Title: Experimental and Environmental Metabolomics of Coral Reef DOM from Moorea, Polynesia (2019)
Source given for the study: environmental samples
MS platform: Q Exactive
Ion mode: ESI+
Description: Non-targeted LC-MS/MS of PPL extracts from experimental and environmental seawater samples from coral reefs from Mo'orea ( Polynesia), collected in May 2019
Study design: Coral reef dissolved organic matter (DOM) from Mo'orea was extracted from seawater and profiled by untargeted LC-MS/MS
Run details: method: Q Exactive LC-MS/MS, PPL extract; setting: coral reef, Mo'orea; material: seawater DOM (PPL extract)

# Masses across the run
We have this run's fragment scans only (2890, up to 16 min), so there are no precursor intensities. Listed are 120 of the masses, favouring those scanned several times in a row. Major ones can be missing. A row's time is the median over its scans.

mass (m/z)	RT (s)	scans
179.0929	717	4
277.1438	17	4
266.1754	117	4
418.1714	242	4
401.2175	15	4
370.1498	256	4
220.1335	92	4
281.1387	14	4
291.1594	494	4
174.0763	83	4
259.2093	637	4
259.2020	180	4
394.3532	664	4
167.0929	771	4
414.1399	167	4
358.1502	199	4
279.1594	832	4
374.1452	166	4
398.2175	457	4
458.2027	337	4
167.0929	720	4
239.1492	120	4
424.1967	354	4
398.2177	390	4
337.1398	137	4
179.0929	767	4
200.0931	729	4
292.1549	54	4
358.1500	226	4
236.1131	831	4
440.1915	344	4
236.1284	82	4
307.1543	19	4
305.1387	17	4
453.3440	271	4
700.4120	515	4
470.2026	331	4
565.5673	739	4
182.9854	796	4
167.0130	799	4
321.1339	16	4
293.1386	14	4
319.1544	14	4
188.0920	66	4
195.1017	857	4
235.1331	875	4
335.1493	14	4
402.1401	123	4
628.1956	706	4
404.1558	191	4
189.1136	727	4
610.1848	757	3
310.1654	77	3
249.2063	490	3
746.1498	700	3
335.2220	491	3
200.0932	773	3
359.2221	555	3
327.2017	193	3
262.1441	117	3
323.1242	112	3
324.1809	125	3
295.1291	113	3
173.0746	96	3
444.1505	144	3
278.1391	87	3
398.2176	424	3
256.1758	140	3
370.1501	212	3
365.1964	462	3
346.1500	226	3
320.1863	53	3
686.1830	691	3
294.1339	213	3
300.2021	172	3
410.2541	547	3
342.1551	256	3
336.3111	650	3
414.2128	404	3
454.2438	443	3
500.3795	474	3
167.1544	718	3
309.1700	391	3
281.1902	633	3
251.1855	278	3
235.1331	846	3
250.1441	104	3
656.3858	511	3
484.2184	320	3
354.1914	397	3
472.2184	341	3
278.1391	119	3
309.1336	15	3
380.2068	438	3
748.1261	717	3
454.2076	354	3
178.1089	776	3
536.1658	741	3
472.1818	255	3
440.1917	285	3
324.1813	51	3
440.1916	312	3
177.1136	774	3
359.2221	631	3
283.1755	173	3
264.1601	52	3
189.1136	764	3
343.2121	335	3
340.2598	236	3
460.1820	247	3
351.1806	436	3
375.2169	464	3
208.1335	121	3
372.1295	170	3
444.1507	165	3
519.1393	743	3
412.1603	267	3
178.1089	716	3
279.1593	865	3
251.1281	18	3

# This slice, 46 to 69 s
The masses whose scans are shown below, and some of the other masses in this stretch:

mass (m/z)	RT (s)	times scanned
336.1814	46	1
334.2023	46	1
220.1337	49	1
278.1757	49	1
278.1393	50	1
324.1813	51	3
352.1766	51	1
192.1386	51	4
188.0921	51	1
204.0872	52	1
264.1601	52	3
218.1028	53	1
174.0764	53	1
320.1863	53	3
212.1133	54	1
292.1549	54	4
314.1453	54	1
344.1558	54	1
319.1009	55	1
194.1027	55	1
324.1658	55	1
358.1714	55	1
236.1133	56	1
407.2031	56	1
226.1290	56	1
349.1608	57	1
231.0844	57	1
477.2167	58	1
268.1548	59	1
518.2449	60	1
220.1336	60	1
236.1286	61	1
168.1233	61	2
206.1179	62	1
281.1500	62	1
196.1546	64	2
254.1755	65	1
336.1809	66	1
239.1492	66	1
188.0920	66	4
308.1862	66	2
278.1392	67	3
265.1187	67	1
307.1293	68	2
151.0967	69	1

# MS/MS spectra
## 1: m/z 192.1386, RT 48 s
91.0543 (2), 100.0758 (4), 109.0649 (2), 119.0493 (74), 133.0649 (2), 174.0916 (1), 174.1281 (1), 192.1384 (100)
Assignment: C12H17NO, seen as [M+H]+. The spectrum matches DEET, CCN(CC)C(=O)c1cccc(C)c1 (MSI level 2).
Peaks: 192.1384: C12H18NO+ precursor; 133.0649: C9H9O+ loss of C3H9N; 119.0493: C8H7O+ (piece *C(=O)c1cccc(C)c1); 109.0649: C7H9O+ loss of C5H9N; 100.0758: C5H10NO+ (piece *C(=O)N(CC)CC); 91.0543: C7H7+ (piece *c1cccc(C)c1)

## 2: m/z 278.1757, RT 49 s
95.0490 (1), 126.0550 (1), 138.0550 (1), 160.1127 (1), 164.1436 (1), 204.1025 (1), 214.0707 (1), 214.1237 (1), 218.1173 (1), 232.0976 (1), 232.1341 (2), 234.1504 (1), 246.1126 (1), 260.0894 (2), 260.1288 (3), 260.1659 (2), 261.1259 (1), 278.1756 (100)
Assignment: Ion formula probably C16H24NO3+.
Peaks: 278.1756: C16H24NO3+ precursor; 232.1341: C14H18NO2+ loss of C2H6O; 218.1173: C13H16NO2+ loss of C3H8O; 214.1237: C14H16NO+; 204.1025: C12H14NO2+ loss of C4H10O; 164.1436: C11H18N+ loss of C5H6O3; 160.1127: C11H14N+ loss of C5H10O3; 138.0550: C7H8NO2+ loss of C9H16O; 126.0550: C6H8NO2+ loss of C10H16O; 95.0490: C6H7O+ loss of C10H17NO2

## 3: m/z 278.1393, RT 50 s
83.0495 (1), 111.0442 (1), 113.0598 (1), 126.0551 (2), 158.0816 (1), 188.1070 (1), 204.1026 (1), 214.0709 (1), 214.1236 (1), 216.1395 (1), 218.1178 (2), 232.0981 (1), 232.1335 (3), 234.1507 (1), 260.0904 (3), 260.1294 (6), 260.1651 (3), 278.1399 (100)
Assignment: Ion formula C15H20NO4+; adduct and structure open.
Peaks: 278.1399: C15H20NO4+ precursor; 260.1294: C15H18NO3+ loss of H2O; 232.1335: C14H18NO2+ loss of CH2O2; 218.1178: C13H16NO2+ loss of C2H4O2; 216.1395: C14H18NO+ loss of CH2O3; 214.1236: C14H16NO+ loss of CH2O2 + H2O; 204.1026: C12H14NO2+ loss of C3H6O2; 188.1070: C12H14NO+ loss of C3H6O3; 158.0816: C7H12NO3+ loss of C8H8O; 126.0551: C6H8NO2+ loss of C9H12O2; 113.0598: C6H9O2+ loss of C9H11NO2; 111.0442: C6H7O2+ loss of C9H13NO2; 83.0495: C5H7O+ loss of C10H13NO3

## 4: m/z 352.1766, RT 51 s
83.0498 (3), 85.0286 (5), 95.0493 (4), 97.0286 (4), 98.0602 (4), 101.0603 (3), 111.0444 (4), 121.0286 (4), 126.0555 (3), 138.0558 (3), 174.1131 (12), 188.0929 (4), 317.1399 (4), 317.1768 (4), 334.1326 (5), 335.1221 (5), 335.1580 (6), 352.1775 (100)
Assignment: Ion formula probably C18H26NO6+. A better scan would help confirm this.
Peaks: 352.1775: C18H26NO6+ precursor; 188.0929: C8H14NO4+ loss of C10H12O2; 174.1131: C8H16NO3+ loss of C10H10O3; 138.0558: C7H8NO2+; 126.0555: C6H8NO2+; 121.0286: C7H5O2+; 111.0444: C6H7O2+; 101.0603: C5H9O2+; 98.0602: C5H8NO+; 97.0286: C5H5O2+; 95.0493: C6H7O+; 85.0286: C4H5O2+; 83.0498: C5H7O+

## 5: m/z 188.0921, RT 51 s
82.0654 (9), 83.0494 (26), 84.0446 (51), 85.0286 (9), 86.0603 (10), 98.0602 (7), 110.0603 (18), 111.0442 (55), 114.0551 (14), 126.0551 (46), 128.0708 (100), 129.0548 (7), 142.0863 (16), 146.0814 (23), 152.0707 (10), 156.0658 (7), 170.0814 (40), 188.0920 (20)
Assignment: Ion formula C8H14NO4+; adduct and structure open.
Peaks: 188.0920: C8H14NO4+ precursor; 170.0814: C8H12NO3+ loss of H2O; 156.0658: C7H10NO3+ loss of CH4O; 152.0707: C8H10NO2+ loss of 2 H2O; 146.0814: C6H12NO3+ loss of C2H2O; 142.0863: C7H12NO2+ loss of CH2O2; 129.0548: C6H9O3+ loss of C2H5NO; 128.0708: C6H10NO2+ loss of C2H4O2; 126.0551: C6H8NO2+ loss of C2H6O2; 114.0551: C5H8NO2+ loss of C3H6O2; 111.0442: C6H7O2+ loss of C2H7NO2; 110.0603: C6H8NO+ loss of C2H6O3; 98.0602: C5H8NO+ loss of C3H6O3; 86.0603: C4H8NO+ loss of C4H6O3; 85.0286: C4H5O2+ loss of C4H9NO2; 84.0446: C4H6NO+ loss of C4H8O3; 83.0494: C5H7O+ loss of C3H7NO3; 82.0654: C5H8N+ loss of C3H6O4

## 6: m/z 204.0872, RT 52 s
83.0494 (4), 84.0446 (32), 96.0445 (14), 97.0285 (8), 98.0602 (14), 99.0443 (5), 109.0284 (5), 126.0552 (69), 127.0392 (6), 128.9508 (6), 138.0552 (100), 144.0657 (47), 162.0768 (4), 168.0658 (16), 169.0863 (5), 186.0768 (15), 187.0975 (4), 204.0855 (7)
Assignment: Ion formula C8H14NO5+; adduct and structure open.
Peaks: 204.0855: C8H14NO5+ precursor; 186.0768: C8H12NO4+ loss of H2O; 168.0658: C8H10NO3+ loss of 2 H2O; 162.0768: C6H12NO4+ loss of C2H2O; 144.0657: C6H10NO3+ loss of C2H4O2; 138.0552: C7H8NO2+; 127.0392: C6H7O3+ loss of C2H7NO2; 126.0552: C6H8NO2+ loss of C2H6O3; 109.0284: C6H5O2+; 99.0443: C5H7O2+ loss of C3H7NO3; 98.0602: C5H8NO+ loss of C3H6O4; 97.0285: C5H5O2+ loss of C3H9NO3; 96.0445: C5H6NO+ loss of C3H8O4; 84.0446: C4H6NO+ loss of C4H8O4; 83.0494: C5H7O+ loss of C3H7NO4

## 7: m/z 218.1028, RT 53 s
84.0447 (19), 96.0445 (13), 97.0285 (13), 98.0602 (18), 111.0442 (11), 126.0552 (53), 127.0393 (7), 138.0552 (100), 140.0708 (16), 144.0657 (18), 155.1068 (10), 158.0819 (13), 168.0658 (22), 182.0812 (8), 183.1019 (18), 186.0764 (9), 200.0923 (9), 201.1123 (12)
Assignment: Ion formula C9H16NO5+; adduct and structure open.
Peaks: 200.0923: C9H14NO4+ loss of H2O; 186.0764: C8H12NO4+ loss of CH4O; 182.0812: C9H12NO3+ loss of 2 H2O; 168.0658: C8H10NO3+; 158.0819: C7H12NO3+ loss of C2H4O2; 144.0657: C6H10NO3+ loss of C3H6O2; 140.0708: C7H10NO2+ loss of C2H6O3; 138.0552: C7H8NO2+; 127.0393: C6H7O3+ loss of C3H9NO2; 126.0552: C6H8NO2+ loss of C3H8O3; 111.0442: C6H7O2+ loss of C3H9NO3; 98.0602: C5H8NO+ loss of C4H8O4; 97.0285: C5H5O2+ loss of C4H11NO3; 96.0445: C5H6NO+ loss of C4H10O4; 84.0447: C4H6NO+ loss of C5H10O4

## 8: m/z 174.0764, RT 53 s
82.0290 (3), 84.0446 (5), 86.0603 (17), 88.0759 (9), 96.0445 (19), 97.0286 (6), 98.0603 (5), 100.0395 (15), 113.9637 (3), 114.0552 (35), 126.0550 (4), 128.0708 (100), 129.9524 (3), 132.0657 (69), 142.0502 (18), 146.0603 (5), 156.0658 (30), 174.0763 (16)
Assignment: Likely formula C7H11NO4 ([M+H]+, ion C7H12NO4+).
Peaks: 174.0763: C7H12NO4+ precursor; 156.0658: C7H10NO3+ loss of H2O; 142.0502: C6H8NO3+ loss of CH4O; 132.0657: C5H10NO3+ loss of C2H2O; 128.0708: C6H10NO2+ loss of CH2O2; 114.0552: C5H8NO2+ loss of C2H4O2; 100.0395: C4H6NO2+ loss of C3H6O2; 98.0603: C5H8NO+ loss of C2H4O3; 97.0286: C5H5O2+ loss of C2H7NO2; 96.0445: C5H6NO+ loss of C2H6O3; 88.0759: C4H10NO+ loss of C3H2O3; 86.0603: C4H8NO+ loss of C3H4O3; 84.0446: C4H6NO+ loss of C3H6O3

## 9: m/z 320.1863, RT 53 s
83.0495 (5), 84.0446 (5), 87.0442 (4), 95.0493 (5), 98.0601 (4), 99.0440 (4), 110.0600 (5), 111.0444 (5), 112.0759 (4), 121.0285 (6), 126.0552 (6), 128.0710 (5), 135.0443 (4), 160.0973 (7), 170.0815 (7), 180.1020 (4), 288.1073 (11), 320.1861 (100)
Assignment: Ion formula probably C18H26NO4+.
Peaks: 320.1861: C18H26NO4+ precursor; 180.1020: C10H14NO2+ loss of C8H12O2; 170.0815: C8H12NO3+ loss of C10H14O; 160.0973: C7H14NO3+ loss of C11H12O; 135.0443: C8H7O2+ loss of C10H19NO2; 128.0710: C6H10NO2+ loss of C12H16O2; 126.0552: C6H8NO2+ loss of C12H18O2; 121.0285: C7H5O2+ loss of C11H21NO2; 112.0759: C6H10NO+; 111.0444: C6H7O2+; 110.0600: C6H8NO+; 99.0440: C5H7O2+; 98.0601: C5H8NO+; 95.0493: C6H7O+; 87.0442: C4H7O2+; 84.0446: C4H6NO+; 83.0495: C5H7O+

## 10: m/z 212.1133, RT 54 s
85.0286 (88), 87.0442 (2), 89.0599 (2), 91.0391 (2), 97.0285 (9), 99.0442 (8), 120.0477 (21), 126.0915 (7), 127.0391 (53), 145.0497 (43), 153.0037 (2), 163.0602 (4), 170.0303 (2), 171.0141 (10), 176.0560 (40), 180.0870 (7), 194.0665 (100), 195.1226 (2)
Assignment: Ion formula C7H18NO6+; adduct and structure open.
Peaks: 180.0870: C6H14NO5+ loss of CH4O; 145.0497: C6H9O4+; 127.0391: C6H7O3+; 99.0442: C5H7O2+; 97.0285: C5H5O2+; 85.0286: C4H5O2+

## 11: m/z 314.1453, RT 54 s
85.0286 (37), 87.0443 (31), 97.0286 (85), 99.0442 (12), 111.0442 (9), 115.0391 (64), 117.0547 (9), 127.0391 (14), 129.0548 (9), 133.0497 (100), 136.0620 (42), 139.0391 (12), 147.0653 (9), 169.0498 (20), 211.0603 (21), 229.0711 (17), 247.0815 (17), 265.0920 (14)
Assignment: Likely formula C11H20O9 ([M+NH4]+, ion C11H24NO9+).
Peaks: 265.0920: C10H17O8+; 247.0815: C10H15O7+; 229.0711: C10H13O6+; 211.0603: C10H11O5+; 169.0498: C8H9O4+; 147.0653: C6H11O4+ loss of C5H13NO5; 139.0391: C7H7O3+; 133.0497: C5H9O4+ loss of C6H15NO5; 129.0548: C6H9O3+; 127.0391: C6H7O3+; 117.0547: C5H9O3+ loss of C6H15NO6; 115.0391: C5H7O3+; 111.0442: C6H7O2+; 99.0442: C5H7O2+; 97.0286: C5H5O2+; 87.0443: C4H7O2+; 85.0286: C4H5O2+

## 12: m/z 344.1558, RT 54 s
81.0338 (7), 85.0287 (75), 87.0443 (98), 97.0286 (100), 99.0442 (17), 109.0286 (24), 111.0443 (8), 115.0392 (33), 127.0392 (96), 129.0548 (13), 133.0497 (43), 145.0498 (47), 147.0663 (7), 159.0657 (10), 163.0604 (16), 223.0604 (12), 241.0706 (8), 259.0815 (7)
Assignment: Likely formula C12H22O10 ([M+NH4]+, ion C12H26NO10+). Likely class: Organooxygen compounds.
Peaks: 259.0815: C11H15O7+; 241.0706: C11H13O6+; 163.0604: C6H11O5+ loss of C6H15NO5; 159.0657: C7H11O4+; 147.0663: C6H11O4+ loss of C6H15NO6; 145.0498: C6H9O4+; 133.0497: C5H9O4+; 129.0548: C6H9O3+; 127.0392: C6H7O3+; 115.0392: C5H7O3+; 111.0443: C6H7O2+; 109.0286: C6H5O2+; 99.0442: C5H7O2+; 97.0286: C5H5O2+; 87.0443: C4H7O2+; 85.0287: C4H5O2+; 81.0338: C5H5O+

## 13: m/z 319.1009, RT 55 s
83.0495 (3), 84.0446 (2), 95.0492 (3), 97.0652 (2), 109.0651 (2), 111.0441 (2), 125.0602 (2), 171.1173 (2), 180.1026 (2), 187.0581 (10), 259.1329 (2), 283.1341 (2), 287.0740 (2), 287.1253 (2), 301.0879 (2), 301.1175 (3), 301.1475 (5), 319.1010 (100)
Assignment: Appears at about the same time as scan 11, and the two masses fit one molecule, C11H20O9, as [M+NH4]+ there and [M+Na]+ here. So this ion is probably C11H20NaO9+.

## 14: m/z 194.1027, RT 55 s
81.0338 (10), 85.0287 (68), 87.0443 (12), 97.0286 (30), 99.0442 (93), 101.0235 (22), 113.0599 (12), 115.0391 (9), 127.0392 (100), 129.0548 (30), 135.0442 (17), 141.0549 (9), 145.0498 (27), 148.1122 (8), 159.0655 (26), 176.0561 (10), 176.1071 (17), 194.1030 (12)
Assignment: Likely formula C7H12O5 ([M+NH4]+, ion C7H16NO5+).
Peaks: 194.1030: C7H16NO5+ precursor; 159.0655: C7H11O4+ loss of H2O + NH3; 145.0498: C6H9O4+; 141.0549: C7H9O3+ loss of 2 H2O + NH3; 129.0548: C6H9O3+; 127.0392: C6H7O3+; 115.0391: C5H7O3+; 113.0599: C6H9O2+; 101.0235: C4H5O3+; 99.0442: C5H7O2+; 97.0286: C5H5O2+; 87.0443: C4H7O2+ loss of C3H9NO3; 85.0287: C4H5O2+; 81.0338: C5H5O+

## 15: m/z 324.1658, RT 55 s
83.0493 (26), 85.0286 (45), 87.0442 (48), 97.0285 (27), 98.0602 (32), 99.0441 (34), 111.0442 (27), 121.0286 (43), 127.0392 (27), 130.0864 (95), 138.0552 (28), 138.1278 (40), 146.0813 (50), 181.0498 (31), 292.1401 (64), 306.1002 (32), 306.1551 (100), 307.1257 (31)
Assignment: Likely formula C13H25NO8 ([M+H]+, ion C13H26NO8+).
Peaks: 306.1551: C13H24NO7+ loss of H2O; 292.1401: C12H22NO7+ loss of CH4O; 146.0813: C6H12NO3+ loss of C7H14O5; 138.1278: C9H16N+ loss of C4H10O8; 138.0552: C7H8NO2+; 130.0864: C6H12NO2+ loss of C7H14O6; 127.0392: C6H7O3+; 121.0286: C7H5O2+; 111.0442: C6H7O2+; 99.0441: C5H7O2+; 98.0602: C5H8NO+; 97.0285: C5H5O2+; 87.0442: C4H7O2+; 85.0286: C4H5O2+; 83.0493: C5H7O+

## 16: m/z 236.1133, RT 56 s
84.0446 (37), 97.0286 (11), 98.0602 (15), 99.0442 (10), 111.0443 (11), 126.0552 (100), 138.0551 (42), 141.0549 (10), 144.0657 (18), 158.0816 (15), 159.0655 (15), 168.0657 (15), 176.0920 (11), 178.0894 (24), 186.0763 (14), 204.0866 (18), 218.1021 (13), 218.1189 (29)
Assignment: [M+H]+ of C9H17NO6; a weak lead is Methyl 2-acetamido-2-deoxy-glucopyranoside, COC1OC(CO)C(O)C(O)C1NC(C)=O or something close to it. Likely class: Organooxygen compounds.
Peaks: 218.1021: C9H16NO5+ loss of H2O; 204.0866: C8H14NO5+ loss of CH4O; 186.0763: C8H12NO4+; 176.0920: C7H14NO4+ loss of C2H4O2; 168.0657: C8H10NO3+; 159.0655: C7H11O4+ loss of C2H7NO2; 158.0816: C7H12NO3+ loss of C2H6O3; 144.0657: C6H10NO3+ loss of C3H8O3; 141.0549: C7H9O3+; 138.0551: C7H8NO2+; 126.0552: C6H8NO2+; 111.0443: C6H7O2+; 99.0442: C5H7O2+ loss of C4H11NO4; 98.0602: C5H8NO+ loss of C4H10O5; 97.0286: C5H5O2+; 84.0446: C4H6NO+ loss of C5H12O5

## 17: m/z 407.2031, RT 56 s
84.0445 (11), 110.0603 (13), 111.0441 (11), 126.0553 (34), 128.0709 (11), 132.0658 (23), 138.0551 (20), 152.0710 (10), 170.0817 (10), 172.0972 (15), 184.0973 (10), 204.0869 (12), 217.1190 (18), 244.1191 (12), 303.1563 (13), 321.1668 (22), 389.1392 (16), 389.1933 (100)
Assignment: Losses from the precursor: H2O to 389.1933. Formula candidates: C17H31N2O9+, score 0.74. Top candidate: [M+H]+ of C17H30N2O9. Assuming C17H31N2O9+: peaks explained: 389.1933 C17H29N2O8+, 321.1668 C13H25N2O7+, 303.1563 C13H23N2O6+, 244.1191 C11H18NO5+, 217.1190 C9H17N2O4+, 204.0869 C8H14NO5+, 184.0973 C9H14NO3+, 172.0972 C8H14NO3+, 170.0817 C8H12NO3+, 152.0710 C8H10NO2+, 138.0551 C7H8NO2+, 132.0658 C5H10NO3+, 128.0709 C6H10NO2+, 126.0553 C6H8NO2+, 111.0441 C6H7O2+, 110.0603 C6H8NO+, 84.0445 C4H6NO+. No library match.

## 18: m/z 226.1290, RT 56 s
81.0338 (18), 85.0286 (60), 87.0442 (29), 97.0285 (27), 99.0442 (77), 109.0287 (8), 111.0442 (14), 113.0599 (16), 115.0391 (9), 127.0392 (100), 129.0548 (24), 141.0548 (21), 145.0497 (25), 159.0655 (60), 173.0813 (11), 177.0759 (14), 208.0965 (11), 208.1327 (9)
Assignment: Likely formula C8H16O6 ([M+NH4]+, ion C8H20NO6+).
Peaks: 177.0759: C7H13O5+; 173.0813: C8H13O4+ loss of 2 H2O + NH3; 159.0655: C7H11O4+; 145.0497: C6H9O4+; 141.0548: C7H9O3+; 129.0548: C6H9O3+; 127.0392: C6H7O3+; 115.0391: C5H7O3+; 113.0599: C6H9O2+; 111.0442: C6H7O2+; 109.0287: C6H5O2+; 99.0442: C5H7O2+; 97.0285: C5H5O2+; 87.0442: C4H7O2+; 85.0286: C4H5O2+; 81.0338: C5H5O+

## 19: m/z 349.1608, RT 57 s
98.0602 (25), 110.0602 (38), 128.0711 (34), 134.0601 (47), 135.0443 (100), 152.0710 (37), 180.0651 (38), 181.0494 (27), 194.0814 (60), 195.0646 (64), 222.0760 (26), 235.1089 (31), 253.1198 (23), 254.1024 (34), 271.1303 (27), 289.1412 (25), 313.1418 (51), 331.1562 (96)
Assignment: Likely formula C14H24N2O8 ([M+H]+, ion C14H25N2O8+).
Peaks: 254.1024: C12H16NO5+; 235.1089: C12H15N2O3+; 222.0760: C11H12NO4+; 181.0494: C9H9O4+; 180.0651: C9H10NO3+; 152.0710: C8H10NO2+ loss of C6H15NO6; 135.0443: C8H7O2+; 134.0601: C8H8NO+; 128.0711: C6H10NO2+; 110.0602: C6H8NO+; 98.0602: C5H8NO+

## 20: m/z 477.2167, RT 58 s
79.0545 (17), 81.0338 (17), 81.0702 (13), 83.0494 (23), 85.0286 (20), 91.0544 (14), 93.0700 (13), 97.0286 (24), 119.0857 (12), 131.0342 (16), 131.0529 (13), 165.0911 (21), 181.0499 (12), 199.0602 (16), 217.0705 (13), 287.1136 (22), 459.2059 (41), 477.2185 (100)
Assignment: Losses from the precursor: H2O to 459.2059. Formula candidates: C22H39O7P2+, score 0.81. Top candidate: [M+H]+ of C22H38O7P2. Assuming C22H39O7P2+: fragments: 459.2059 C22H37O6P2+, 181.0499 C9H9O4+, 165.0911 C10H13O2+, 131.0342 C5H7O4+, 119.0857 C9H11+, 97.0286 C5H5O2+, 93.0700 C7H9+, 91.0544 C7H7+, 85.0286 C4H5O2+, 83.0494 C5H7O+, 81.0702 C6H9+, 81.0338 C5H5O+, 79.0545 C6H7+. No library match.

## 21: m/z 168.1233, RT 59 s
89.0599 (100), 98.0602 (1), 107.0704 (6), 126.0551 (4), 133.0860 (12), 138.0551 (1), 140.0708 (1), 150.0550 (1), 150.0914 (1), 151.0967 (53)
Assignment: Likely Triethylene glycol, OCCOCCOCCO (C6H14O4, [M+NH4]+).
Chance of each structure for C6H14O4 [M+NH4]+: 81% Triethylene glycol, OCCOCCOCCO; 19% something else
Peaks: 151.0967: C6H15O4+ loss of NH3; 133.0860: C6H13O3+ loss of H2O + NH3; 107.0704: C4H11O3+ (piece *OCCOCCO); 89.0599: C4H9O2+ (piece *CCOCCO)

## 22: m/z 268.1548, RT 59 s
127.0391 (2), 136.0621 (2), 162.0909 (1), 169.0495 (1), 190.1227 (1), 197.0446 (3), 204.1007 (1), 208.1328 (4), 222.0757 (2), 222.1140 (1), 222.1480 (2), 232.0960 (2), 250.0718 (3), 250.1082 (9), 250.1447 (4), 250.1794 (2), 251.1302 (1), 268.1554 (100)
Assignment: Likely formula C14H21NO4 ([M+H]+, ion C14H22NO4+).

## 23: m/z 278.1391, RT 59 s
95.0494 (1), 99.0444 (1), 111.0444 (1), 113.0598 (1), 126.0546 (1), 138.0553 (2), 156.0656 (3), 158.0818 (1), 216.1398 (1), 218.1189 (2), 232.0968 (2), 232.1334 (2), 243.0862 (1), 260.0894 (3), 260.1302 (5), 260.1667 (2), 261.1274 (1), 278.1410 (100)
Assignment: Losses from the precursor: CH2O2 to 232.1334, C2H6O to 232.0968, C2H4O2 to 218.1189. Low-mass fragments fit 158.0818 C7H12NO3+, 156.0656 C7H10NO3+, 138.0553 C7H8NO2+, 126.0546 C6H8NO2+, 113.0598 C6H9O2+, 111.0444 C6H7O2+, 99.0444 C5H7O2+, 95.0494 C6H7O+. Formula: undetermined. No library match.

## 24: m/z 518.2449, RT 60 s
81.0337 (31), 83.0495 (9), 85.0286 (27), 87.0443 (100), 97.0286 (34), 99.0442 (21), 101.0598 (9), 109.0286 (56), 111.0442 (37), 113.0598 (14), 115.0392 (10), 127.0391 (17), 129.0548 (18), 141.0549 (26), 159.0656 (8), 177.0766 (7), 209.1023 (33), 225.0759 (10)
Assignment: Likely formula C20H36O14 ([M+NH4]+, ion C20H40NO14+).
Peaks: 225.0759: C11H13O5+; 209.1023: C8H17O6+; 177.0766: C7H13O5+; 159.0656: C7H11O4+; 141.0549: C7H9O3+; 129.0548: C6H9O3+; 127.0391: C6H7O3+; 115.0392: C5H7O3+; 113.0598: C6H9O2+; 111.0442: C6H7O2+; 109.0286: C6H5O2+; 101.0598: C5H9O2+; 99.0442: C5H7O2+; 97.0286: C5H5O2+; 87.0443: C4H7O2+; 85.0286: C4H5O2+; 83.0495: C5H7O+; 81.0337: C5H5O+

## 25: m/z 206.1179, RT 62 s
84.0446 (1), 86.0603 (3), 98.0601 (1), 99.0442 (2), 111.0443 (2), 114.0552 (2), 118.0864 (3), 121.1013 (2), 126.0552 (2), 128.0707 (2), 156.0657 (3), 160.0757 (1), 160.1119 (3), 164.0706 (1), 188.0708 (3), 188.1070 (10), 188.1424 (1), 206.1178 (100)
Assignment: Ion formula C12H16NO2+; adduct and structure open.
Peaks: 206.1178: C12H16NO2+ precursor; 188.1070: C12H14NO+ loss of H2O; 164.0706: C9H10NO2+ loss of C3H6; 160.1119: C11H14N+ loss of CH2O2; 160.0757: C10H10NO+ loss of C2H6O; 128.0707: C6H10NO2+ loss of C6H6; 126.0552: C6H8NO2+ loss of C6H8; 121.1013: C9H13+ loss of C3H3NO2; 118.0864: C5H12NO2+ loss of C7H4; 114.0552: C5H8NO2+ loss of C7H8; 111.0443: C6H7O2+ loss of C6H9N; 99.0442: C5H7O2+ loss of C7H9N; 98.0601: C5H8NO+ loss of C7H8O; 86.0603: C4H8NO+ loss of C8H8O; 84.0446: C4H6NO+ loss of C8H10O

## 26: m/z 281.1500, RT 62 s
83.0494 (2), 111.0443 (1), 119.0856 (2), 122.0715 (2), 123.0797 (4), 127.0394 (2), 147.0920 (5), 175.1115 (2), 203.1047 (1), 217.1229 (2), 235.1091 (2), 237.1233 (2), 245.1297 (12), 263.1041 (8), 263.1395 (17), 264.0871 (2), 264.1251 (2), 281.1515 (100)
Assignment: Ion formula probably C14H21N2O4+.
Peaks: 281.1515: C14H21N2O4+ precursor; 263.1395: C14H19N2O3+ loss of H2O; 245.1297: C14H17N2O2+ loss of 2 H2O; 237.1233: C12H17N2O3+ loss of C2H4O; 175.1115: C12H15O+ loss of C2H6N2O3; 147.0920: C9H11N2+ loss of C5H10O4; 127.0394: C6H7O3+ loss of C8H14N2O; 123.0797: C8H11O+ loss of C6H10N2O3; 119.0856: C9H11+ loss of C5H10N2O4; 111.0443: C6H7O2+ loss of C8H14N2O2; 83.0494: C5H7O+ loss of C9H14N2O3

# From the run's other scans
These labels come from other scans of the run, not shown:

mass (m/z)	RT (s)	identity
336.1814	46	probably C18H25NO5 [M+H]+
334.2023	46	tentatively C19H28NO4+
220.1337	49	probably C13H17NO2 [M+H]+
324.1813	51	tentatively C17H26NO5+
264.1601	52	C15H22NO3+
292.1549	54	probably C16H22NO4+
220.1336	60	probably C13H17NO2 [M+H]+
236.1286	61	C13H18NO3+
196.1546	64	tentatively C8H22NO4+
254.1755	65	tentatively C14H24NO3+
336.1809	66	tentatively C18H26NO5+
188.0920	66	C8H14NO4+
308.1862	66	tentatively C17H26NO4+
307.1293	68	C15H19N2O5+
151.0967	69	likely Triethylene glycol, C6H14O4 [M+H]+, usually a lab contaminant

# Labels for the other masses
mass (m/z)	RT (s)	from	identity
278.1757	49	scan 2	tentatively C16H24NO3+
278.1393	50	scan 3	C15H20NO4+
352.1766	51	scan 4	tentatively C18H26NO6+
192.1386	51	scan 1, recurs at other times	putatively DEET, C12H17NO [M+H]+ (perhaps background, or a peak's tail)
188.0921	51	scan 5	C8H14NO4+
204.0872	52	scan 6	C8H14NO5+
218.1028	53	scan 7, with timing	probably [M+H-H2O]+ of the molecule that gives 236.1133 (tentatively Methyl 2-acetamido-2-deoxy-glucopyranoside or an isomer)
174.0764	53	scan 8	probably C7H11NO4 [M+H]+
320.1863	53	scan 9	tentatively C18H26NO4+
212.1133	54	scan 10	C7H18NO6+
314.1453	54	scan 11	probably C11H20O9 [M+NH4]+
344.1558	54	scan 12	probably C12H22O10 [M+NH4]+
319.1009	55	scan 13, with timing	probably [M+Na]+ of the molecule that gives 314.1453 (C11H20O9)
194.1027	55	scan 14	probably C7H12O5 [M+NH4]+
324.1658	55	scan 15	probably C13H25NO8 [M+H]+
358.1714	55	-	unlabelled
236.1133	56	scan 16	tentatively Methyl 2-acetamido-2-deoxy-glucopyranoside or an isomer, C9H17NO6 [M+H]+
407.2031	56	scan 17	unlabelled
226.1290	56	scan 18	probably C8H16O6 [M+NH4]+
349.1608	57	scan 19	probably C14H24N2O8 [M+H]+
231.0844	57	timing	probably [M+Na]+ of the molecule that gives 226.1290 (C8H16O6)
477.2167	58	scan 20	unlabelled
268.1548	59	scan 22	probably C14H21NO4 [M+H]+
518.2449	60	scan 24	probably C20H36O14 [M+NH4]+
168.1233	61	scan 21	likely Triethylene glycol, C6H14O4 [M+NH4]+, usually a lab contaminant
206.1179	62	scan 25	C12H16NO2+
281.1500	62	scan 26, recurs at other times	tentatively C14H21N2O4+ (perhaps background, or a peak's tail)
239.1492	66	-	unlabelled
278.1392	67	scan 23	unlabelled
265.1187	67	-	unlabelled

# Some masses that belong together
- At 54 s, 2 masses probably come from one molecule, C11H20O9: 314.1453 [M+NH4]+ and 319.1009 [M+Na]+.
- At 56 s, 2 masses probably come from one molecule, tentatively Methyl 2-acetamido-2-deoxy-glucopyranoside or an isomer (C9H17NO6): 236.1133 [M+H]+ and 218.1028 [M+H-H2O]+.
- At 56 s, 2 masses probably come from one molecule, C8H16O6: 226.1290 [M+NH4]+ and 231.0844 [M+Na]+.